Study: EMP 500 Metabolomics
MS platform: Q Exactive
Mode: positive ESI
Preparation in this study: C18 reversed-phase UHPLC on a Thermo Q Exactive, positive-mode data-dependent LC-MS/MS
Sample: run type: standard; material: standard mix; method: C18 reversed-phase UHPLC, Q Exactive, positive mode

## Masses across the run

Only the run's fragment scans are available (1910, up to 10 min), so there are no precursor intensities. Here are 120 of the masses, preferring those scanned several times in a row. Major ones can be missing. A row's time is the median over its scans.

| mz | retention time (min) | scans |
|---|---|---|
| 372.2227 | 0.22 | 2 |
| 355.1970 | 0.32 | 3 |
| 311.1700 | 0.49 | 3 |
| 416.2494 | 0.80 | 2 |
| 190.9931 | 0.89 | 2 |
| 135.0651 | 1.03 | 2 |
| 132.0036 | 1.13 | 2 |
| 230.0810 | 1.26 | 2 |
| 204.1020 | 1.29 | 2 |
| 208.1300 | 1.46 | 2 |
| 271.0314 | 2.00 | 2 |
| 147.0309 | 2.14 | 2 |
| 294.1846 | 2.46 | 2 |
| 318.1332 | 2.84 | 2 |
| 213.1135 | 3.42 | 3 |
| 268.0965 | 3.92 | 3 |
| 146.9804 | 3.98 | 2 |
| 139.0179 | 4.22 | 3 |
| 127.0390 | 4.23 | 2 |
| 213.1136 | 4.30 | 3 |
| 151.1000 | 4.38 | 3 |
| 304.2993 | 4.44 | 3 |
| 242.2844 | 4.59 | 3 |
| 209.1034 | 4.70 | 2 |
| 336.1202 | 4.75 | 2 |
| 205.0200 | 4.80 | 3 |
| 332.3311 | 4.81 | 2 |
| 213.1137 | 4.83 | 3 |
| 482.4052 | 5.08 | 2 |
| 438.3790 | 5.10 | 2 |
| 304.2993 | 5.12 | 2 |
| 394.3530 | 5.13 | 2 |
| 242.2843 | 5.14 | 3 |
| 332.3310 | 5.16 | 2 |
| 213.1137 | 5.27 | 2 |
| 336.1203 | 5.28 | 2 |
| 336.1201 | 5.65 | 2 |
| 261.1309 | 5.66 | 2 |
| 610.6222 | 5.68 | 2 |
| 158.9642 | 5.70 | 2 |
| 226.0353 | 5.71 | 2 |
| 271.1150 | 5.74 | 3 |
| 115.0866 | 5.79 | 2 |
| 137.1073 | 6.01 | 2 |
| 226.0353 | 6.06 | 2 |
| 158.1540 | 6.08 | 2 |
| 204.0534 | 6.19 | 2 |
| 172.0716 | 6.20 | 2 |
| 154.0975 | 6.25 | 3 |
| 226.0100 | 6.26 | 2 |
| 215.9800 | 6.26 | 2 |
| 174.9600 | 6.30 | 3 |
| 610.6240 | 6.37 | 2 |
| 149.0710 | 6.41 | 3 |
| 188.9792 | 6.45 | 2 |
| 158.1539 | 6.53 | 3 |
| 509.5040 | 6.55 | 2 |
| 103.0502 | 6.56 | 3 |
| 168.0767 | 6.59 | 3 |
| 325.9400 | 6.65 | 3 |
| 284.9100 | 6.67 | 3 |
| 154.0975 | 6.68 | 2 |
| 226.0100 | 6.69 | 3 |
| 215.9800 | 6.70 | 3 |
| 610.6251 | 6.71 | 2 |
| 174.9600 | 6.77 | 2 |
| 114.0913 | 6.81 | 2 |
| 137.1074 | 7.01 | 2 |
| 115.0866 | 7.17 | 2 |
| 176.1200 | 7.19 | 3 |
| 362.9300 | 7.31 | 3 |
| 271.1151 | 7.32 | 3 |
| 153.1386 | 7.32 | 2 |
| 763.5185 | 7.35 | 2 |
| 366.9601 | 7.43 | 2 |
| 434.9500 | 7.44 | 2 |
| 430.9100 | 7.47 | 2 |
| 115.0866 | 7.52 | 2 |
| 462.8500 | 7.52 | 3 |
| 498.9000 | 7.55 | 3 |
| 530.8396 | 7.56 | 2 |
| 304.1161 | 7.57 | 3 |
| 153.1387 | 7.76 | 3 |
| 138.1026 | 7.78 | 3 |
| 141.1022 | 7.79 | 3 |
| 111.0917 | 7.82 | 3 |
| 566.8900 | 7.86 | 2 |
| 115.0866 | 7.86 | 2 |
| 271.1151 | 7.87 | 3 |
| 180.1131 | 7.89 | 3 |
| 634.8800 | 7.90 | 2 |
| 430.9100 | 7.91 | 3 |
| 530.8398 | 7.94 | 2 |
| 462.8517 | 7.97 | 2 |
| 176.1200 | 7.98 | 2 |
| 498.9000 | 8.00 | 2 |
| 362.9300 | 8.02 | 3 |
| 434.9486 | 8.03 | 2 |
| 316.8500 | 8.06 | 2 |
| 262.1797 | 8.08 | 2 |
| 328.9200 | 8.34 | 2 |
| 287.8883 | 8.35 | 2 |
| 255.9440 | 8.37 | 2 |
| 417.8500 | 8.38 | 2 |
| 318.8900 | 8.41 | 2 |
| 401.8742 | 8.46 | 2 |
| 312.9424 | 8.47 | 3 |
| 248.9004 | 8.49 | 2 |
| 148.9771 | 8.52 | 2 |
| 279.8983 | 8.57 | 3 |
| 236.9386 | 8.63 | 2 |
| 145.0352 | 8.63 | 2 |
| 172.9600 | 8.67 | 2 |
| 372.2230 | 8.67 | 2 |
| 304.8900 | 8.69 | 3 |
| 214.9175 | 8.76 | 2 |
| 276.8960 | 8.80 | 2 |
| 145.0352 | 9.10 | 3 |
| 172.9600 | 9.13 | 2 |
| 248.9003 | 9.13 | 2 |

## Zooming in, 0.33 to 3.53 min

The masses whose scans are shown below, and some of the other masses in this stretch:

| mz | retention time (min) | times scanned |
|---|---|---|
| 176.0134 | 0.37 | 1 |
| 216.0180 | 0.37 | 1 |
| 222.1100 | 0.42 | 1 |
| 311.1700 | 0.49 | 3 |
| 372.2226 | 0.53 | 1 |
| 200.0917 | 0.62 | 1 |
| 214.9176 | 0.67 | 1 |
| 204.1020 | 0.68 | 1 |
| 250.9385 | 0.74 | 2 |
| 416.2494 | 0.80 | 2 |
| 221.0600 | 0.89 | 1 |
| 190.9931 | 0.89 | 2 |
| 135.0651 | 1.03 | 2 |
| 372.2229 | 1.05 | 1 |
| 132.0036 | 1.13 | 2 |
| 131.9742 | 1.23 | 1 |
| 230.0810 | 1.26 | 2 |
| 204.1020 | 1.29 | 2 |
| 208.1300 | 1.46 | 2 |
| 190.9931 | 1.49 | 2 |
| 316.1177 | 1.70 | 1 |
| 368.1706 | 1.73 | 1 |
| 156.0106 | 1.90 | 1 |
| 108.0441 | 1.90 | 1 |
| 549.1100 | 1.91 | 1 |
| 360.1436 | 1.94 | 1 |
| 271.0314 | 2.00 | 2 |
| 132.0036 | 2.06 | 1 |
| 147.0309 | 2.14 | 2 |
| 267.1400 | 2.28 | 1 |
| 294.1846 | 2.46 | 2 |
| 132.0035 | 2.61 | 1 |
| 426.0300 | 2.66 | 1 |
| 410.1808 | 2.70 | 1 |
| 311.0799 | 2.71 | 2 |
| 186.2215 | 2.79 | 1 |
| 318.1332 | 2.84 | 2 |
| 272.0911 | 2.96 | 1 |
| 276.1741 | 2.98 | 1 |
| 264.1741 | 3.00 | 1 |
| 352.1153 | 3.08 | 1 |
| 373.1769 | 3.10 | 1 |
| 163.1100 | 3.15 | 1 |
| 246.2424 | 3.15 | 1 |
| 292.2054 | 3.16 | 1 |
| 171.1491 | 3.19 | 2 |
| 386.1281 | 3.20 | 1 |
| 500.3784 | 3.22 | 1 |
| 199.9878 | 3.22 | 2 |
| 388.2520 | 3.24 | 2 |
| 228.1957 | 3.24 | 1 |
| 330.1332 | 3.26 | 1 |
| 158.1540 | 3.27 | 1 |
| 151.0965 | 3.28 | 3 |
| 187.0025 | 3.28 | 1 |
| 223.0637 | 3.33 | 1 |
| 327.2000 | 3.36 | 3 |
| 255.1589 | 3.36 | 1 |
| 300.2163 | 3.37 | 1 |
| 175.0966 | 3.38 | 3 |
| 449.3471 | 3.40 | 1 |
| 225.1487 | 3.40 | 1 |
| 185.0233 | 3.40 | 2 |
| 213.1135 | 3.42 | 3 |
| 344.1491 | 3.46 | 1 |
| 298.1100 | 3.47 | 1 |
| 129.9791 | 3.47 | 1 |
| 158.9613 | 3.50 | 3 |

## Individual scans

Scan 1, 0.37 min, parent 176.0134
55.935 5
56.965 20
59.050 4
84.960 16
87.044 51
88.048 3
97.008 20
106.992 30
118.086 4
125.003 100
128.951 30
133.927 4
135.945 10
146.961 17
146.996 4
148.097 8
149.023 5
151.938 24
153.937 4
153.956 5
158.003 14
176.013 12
Reads as calcium adduct ion (CaC6H6N3O+). Estimated probability 0.60.

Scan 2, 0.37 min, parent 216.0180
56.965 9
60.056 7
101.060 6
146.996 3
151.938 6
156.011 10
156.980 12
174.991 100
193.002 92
Likely metal adduct ion. Estimated probability 0.53.

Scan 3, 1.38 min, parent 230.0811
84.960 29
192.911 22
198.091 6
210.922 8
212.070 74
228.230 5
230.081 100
Ion C13H12NO3+, likely [M+H]+ of C13H11NO3; structure open. Estimated probability 0.92.
Annotated peaks:
m/z 212.070 C13H10NO2+ loss of H2O
m/z 230.081 C13H12NO3+ precursor

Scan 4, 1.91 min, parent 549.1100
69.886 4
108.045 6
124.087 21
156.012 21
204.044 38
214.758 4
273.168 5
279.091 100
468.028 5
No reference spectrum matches. Tentative formulas, best first: C23H25N4O8S2+ 0.13. Low-mass fragments fit 124.087 C6H10N3+, 108.045 C6H6NO+.

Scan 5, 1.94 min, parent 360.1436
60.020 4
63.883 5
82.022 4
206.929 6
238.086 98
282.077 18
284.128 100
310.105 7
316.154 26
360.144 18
Ion C19H22NO6+, likely [M+H]+ of C19H21NO6; structure open. Estimated probability 0.96.
Annotated peaks:
m/z 238.086 C15H12NO2+
m/z 282.077 C16H12NO4+
m/z 284.128 C17H18NO3+ loss of C2H4O3
m/z 316.154 C18H22NO4+ loss of CO2
m/z 360.144 C19H22NO6+ precursor

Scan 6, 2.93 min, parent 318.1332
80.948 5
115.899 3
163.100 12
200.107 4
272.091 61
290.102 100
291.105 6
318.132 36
Ion C17H20NO5+, likely [M+H]+ of C17H19NO5; structure open. Estimated probability 0.87.
Annotated peaks:
m/z 163.100 C10H13NO+•
m/z 272.091 C15H14NO4+ loss of C2H6O
m/z 290.102 C15H16NO5+ loss of C2H4
m/z 318.132 C17H20NO5+ precursor

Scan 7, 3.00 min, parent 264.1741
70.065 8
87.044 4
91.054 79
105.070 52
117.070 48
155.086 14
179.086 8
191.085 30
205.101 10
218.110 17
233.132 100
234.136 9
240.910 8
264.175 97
The ion is C19H22N+. Estimated probability 1.00. Likely class: Dibenzocycloheptenes.
Annotated peaks:
m/z 70.065 C4H8N+
m/z 91.054 C7H7+
m/z 105.070 C8H9+
m/z 117.070 C9H9+
m/z 155.086 C12H11+
m/z 179.086 C14H11+ loss of C5H11N
m/z 191.085 C15H11+ loss of C4H11N
m/z 205.101 C16H13+ loss of C3H9N
m/z 218.110 C17H14+•
m/z 233.132 C18H17+ loss of CH5N
m/z 264.175 C19H22N+ precursor

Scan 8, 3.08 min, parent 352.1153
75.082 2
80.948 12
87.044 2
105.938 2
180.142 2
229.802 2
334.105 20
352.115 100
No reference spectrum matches. No confident formula. Neutral losses: H2O to 334.105. Low-mass fragments fit 87.044 C4H7O2+.

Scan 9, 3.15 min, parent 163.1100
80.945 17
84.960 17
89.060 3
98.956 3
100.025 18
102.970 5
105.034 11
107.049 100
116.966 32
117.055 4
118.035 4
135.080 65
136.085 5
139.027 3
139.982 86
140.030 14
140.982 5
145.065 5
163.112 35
Ion C11H15O+, likely [M+H]+ of C11H14O; structure open.

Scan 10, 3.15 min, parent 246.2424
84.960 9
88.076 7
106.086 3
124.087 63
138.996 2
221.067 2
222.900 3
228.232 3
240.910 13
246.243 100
Best ion formula, uncertain: C14H32NO2+.

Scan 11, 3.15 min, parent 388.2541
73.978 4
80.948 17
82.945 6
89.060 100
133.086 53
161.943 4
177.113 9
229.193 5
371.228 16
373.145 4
[M+NH4]+ of C16H34O9, probably Octaethylene glycol, OCCOCCOCCOCCOCCOCCOCCOCCO. Estimated probability 0.77.
Annotated peaks:
m/z 89.060 C4H9O2+ (piece *CCOCCO)
m/z 133.086 C6H13O3+ (piece *CCOCCOCCO)
m/z 177.113 C8H17O4+ (piece *CCOCCOCCOCCO)
m/z 371.228 C16H35O9+ loss of NH3
Possible structures for C16H34O9 [M+NH4]+ (probability):
Octaethylene glycol, OCCOCCOCCOCCOCCOCCOCCOCCO (0.77)
not listed (0.23)

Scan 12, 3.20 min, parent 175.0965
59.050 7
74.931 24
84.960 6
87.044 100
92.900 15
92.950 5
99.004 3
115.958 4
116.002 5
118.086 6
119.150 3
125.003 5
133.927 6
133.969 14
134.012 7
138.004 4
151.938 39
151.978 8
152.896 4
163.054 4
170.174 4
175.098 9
The ion is C8H15O4+. A better scan would help confirm this. Estimated probability 0.92.
Annotated peaks:
m/z 59.050 C3H7O+
m/z 87.044 C4H7O2+ loss of C4H8O2
m/z 175.098 C8H15O4+ precursor
Possible structures for C8H14O4 [M+H]+ (probability):
Fructone, CCOC(=O)CC1(C)OCCO1 (0.28)
propyl 1,4-dioxane-2-carboxylate, CCCOC(=O)C1COCCO1 (0.11)
propan-2-yl 1,4-dioxane-2-carboxylate, CC(C)OC(=O)C1COCCO1 (0.03)
not listed (0.58)

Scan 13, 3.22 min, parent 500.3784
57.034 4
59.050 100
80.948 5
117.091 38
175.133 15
[M+NH4]+ of C24H50O9, probably PPG (8), CC(O)COC(C)COC(C)COC(C)COC(C)COC(C)COC(C)COC(C)CO. Estimated probability 0.72.
Annotated peaks:
m/z 59.050 C3H7O+
m/z 117.091 C6H13O2+
m/z 175.133 C9H19O3+
Possible structures for C24H50O9 [M+NH4]+ (probability):
PPG (8), CC(O)COC(C)COC(C)COC(C)COC(C)COC(C)COC(C)COC(C)CO (0.72)
CC(O)COC(C)COC(C)COC(C)COCC(C)OCC(C)OCC(C)OCC(C)O (0.06)
not listed (0.22)

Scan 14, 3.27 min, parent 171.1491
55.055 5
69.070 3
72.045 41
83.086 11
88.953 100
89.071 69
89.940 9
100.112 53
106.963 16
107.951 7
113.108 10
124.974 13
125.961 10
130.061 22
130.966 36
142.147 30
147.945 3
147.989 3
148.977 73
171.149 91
Ion C9H19N2O+, likely [M+H]+ of C9H18N2O; structure open.

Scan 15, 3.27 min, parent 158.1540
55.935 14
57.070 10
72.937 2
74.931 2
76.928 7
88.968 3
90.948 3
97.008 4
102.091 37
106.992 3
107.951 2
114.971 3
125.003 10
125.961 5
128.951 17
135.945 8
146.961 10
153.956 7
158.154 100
Ion C9H20NO+, likely [M+H]+ of C9H19NO; structure open.

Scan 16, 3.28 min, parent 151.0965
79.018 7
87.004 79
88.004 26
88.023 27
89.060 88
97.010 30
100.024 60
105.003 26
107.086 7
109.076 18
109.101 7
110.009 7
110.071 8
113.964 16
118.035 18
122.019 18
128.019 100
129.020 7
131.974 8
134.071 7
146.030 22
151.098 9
The ion is C6H15O4+. Much of the strong signal is not assigned to this ion.

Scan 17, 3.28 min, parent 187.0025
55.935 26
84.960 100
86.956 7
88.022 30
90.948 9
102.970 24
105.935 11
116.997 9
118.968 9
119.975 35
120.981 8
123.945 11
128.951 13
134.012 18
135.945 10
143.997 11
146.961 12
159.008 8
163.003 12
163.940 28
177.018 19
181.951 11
Likely inorganic or metal-containing ion. Estimated probability 0.80.

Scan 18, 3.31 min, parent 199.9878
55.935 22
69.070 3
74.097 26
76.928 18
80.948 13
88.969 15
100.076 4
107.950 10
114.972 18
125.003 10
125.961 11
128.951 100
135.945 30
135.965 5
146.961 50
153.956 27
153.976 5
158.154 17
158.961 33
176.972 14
Likely inorganic or metal-containing ion. Estimated probability 0.80.

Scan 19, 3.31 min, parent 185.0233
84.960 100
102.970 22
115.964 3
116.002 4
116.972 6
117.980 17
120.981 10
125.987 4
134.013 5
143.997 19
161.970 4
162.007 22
Reads as calcium adduct ion (CaC5H9N2O3+). Estimated probability 0.93.

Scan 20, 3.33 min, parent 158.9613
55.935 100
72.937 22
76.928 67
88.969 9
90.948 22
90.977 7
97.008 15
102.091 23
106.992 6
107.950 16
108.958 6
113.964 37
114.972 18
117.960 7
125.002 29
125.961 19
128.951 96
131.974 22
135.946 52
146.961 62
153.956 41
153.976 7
Likely salt cluster ion. Estimated probability 0.80.

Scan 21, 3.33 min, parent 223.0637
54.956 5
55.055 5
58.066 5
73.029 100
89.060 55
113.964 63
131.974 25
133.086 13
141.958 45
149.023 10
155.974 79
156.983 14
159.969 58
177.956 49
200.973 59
Reads as iron adduct ion (FeC8H15N4+). Estimated probability 0.66.

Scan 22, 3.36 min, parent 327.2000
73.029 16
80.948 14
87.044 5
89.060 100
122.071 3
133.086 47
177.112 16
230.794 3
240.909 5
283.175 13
[M+H]+ of C14H30O8, probably heptaethylene glycol, OCCOCCOCCOCCOCCOCCOCCO. Estimated probability 0.73.
Annotated peaks:
m/z 73.029 C3H5O2+
m/z 87.044 C4H7O2+
m/z 89.060 C4H9O2+ (piece *CCOCCO)
m/z 133.086 C6H13O3+ (piece *CCOCCOCCO)
m/z 177.112 C8H17O4+ (piece *CCOCCOCCOCCO)
m/z 283.175 C12H27O7+ loss of C2H4O
Possible structures for C14H30O8 [M+H]+ (probability):
heptaethylene glycol, OCCOCCOCCOCCOCCOCCOCCO (0.73)
not listed (0.27)

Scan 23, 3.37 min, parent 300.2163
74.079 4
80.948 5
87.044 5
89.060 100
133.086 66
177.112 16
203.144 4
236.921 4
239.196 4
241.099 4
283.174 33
Ion C16H30NO4+, likely [M+NH4]+ of C16H26O4; structure open. A better scan would help confirm this. Estimated probability 0.72.
Annotated peaks:
m/z 87.044 C4H7O2+
m/z 203.144 C14H19O+

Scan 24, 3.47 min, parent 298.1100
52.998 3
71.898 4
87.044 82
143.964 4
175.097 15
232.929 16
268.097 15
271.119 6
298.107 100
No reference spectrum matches. Tentative formulas, best first: C14H20NO4S+ 0.16. Low-mass fragments fit 87.044 C4H7O2+.

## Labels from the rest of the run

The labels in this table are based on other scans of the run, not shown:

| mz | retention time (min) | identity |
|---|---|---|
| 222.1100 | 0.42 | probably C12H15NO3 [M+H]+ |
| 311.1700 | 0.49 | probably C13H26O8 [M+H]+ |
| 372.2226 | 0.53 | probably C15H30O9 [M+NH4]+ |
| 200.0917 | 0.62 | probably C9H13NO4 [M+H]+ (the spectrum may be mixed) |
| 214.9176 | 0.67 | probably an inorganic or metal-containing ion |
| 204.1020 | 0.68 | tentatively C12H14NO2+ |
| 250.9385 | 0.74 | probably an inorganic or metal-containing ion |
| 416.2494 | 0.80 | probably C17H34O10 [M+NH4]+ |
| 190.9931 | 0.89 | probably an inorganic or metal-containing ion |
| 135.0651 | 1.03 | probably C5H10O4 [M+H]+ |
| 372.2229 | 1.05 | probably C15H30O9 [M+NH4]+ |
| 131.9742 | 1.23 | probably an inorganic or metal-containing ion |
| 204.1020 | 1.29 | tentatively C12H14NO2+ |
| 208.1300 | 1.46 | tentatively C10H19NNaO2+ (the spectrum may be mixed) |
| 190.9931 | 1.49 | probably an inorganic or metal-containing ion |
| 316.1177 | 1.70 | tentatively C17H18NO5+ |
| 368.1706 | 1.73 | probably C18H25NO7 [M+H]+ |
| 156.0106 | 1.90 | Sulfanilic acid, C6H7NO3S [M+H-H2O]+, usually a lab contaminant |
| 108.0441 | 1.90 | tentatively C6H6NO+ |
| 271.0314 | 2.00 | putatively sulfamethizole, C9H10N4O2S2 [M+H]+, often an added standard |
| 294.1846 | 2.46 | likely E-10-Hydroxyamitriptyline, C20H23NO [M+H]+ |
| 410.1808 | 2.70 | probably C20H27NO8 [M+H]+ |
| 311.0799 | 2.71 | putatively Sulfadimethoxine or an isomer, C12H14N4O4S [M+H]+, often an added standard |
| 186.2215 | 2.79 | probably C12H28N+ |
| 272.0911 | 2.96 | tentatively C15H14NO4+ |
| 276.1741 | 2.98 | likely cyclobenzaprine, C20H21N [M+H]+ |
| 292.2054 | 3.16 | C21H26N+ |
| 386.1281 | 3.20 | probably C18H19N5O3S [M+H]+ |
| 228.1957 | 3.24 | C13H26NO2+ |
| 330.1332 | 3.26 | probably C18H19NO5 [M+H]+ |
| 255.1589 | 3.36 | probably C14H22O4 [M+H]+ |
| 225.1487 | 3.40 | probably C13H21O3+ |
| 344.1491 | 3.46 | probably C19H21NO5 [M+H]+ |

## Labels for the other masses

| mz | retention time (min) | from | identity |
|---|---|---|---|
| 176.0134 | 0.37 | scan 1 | probably a calcium adduct ion |
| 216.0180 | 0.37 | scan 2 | probably a metal adduct ion |
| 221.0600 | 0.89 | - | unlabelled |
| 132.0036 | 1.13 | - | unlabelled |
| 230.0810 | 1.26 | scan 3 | probably C13H11NO3 [M+H]+ |
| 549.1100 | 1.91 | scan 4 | unlabelled |
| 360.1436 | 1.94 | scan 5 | probably C19H21NO6 [M+H]+ |
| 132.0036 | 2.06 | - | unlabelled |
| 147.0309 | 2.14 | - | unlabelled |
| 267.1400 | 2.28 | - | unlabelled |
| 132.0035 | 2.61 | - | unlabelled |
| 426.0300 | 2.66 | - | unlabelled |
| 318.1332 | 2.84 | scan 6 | probably C17H19NO5 [M+H]+ |
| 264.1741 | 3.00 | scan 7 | C19H22N+ |
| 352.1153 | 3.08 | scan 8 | unlabelled |
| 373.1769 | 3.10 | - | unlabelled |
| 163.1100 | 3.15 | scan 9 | probably C11H14O [M+H]+ |
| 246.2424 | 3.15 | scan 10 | tentatively C14H32NO2+ |
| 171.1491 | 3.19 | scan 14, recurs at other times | probably C9H18N2O [M+H]+ (perhaps background, or a peak's tail) |
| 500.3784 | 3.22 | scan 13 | likely PPG (8), C24H50O9 [M+NH4]+, usually a lab contaminant |
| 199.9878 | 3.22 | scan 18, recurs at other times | probably an inorganic or metal-containing ion (perhaps background, or a peak's tail) |
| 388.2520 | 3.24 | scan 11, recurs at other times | likely Octaethylene glycol, C16H34O9 [M+NH4]+, usually a lab contaminant (perhaps background, or a peak's tail) |
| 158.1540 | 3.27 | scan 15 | probably C9H19NO [M+H]+ |
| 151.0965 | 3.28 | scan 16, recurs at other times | probably C6H15O4+ (the spectrum may be mixed) (perhaps background, or a peak's tail) |
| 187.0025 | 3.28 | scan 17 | probably an inorganic or metal-containing ion |
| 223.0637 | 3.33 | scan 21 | probably an iron adduct ion |
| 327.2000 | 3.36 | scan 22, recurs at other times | likely heptaethylene glycol, C14H30O8 [M+H]+, usually a lab contaminant (perhaps background, or a peak's tail) |
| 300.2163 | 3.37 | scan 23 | probably C16H26O4 [M+NH4]+ |
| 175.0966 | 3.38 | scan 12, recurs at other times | probably C8H15O4+ (perhaps background, or a peak's tail) |
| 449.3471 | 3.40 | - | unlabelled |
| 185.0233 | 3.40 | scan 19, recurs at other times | probably a calcium adduct ion (perhaps background, or a peak's tail) |
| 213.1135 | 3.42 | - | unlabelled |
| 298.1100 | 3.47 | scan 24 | unlabelled |
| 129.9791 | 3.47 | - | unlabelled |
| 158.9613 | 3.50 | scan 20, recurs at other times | probably a salt cluster ion (perhaps background, or a peak's tail) |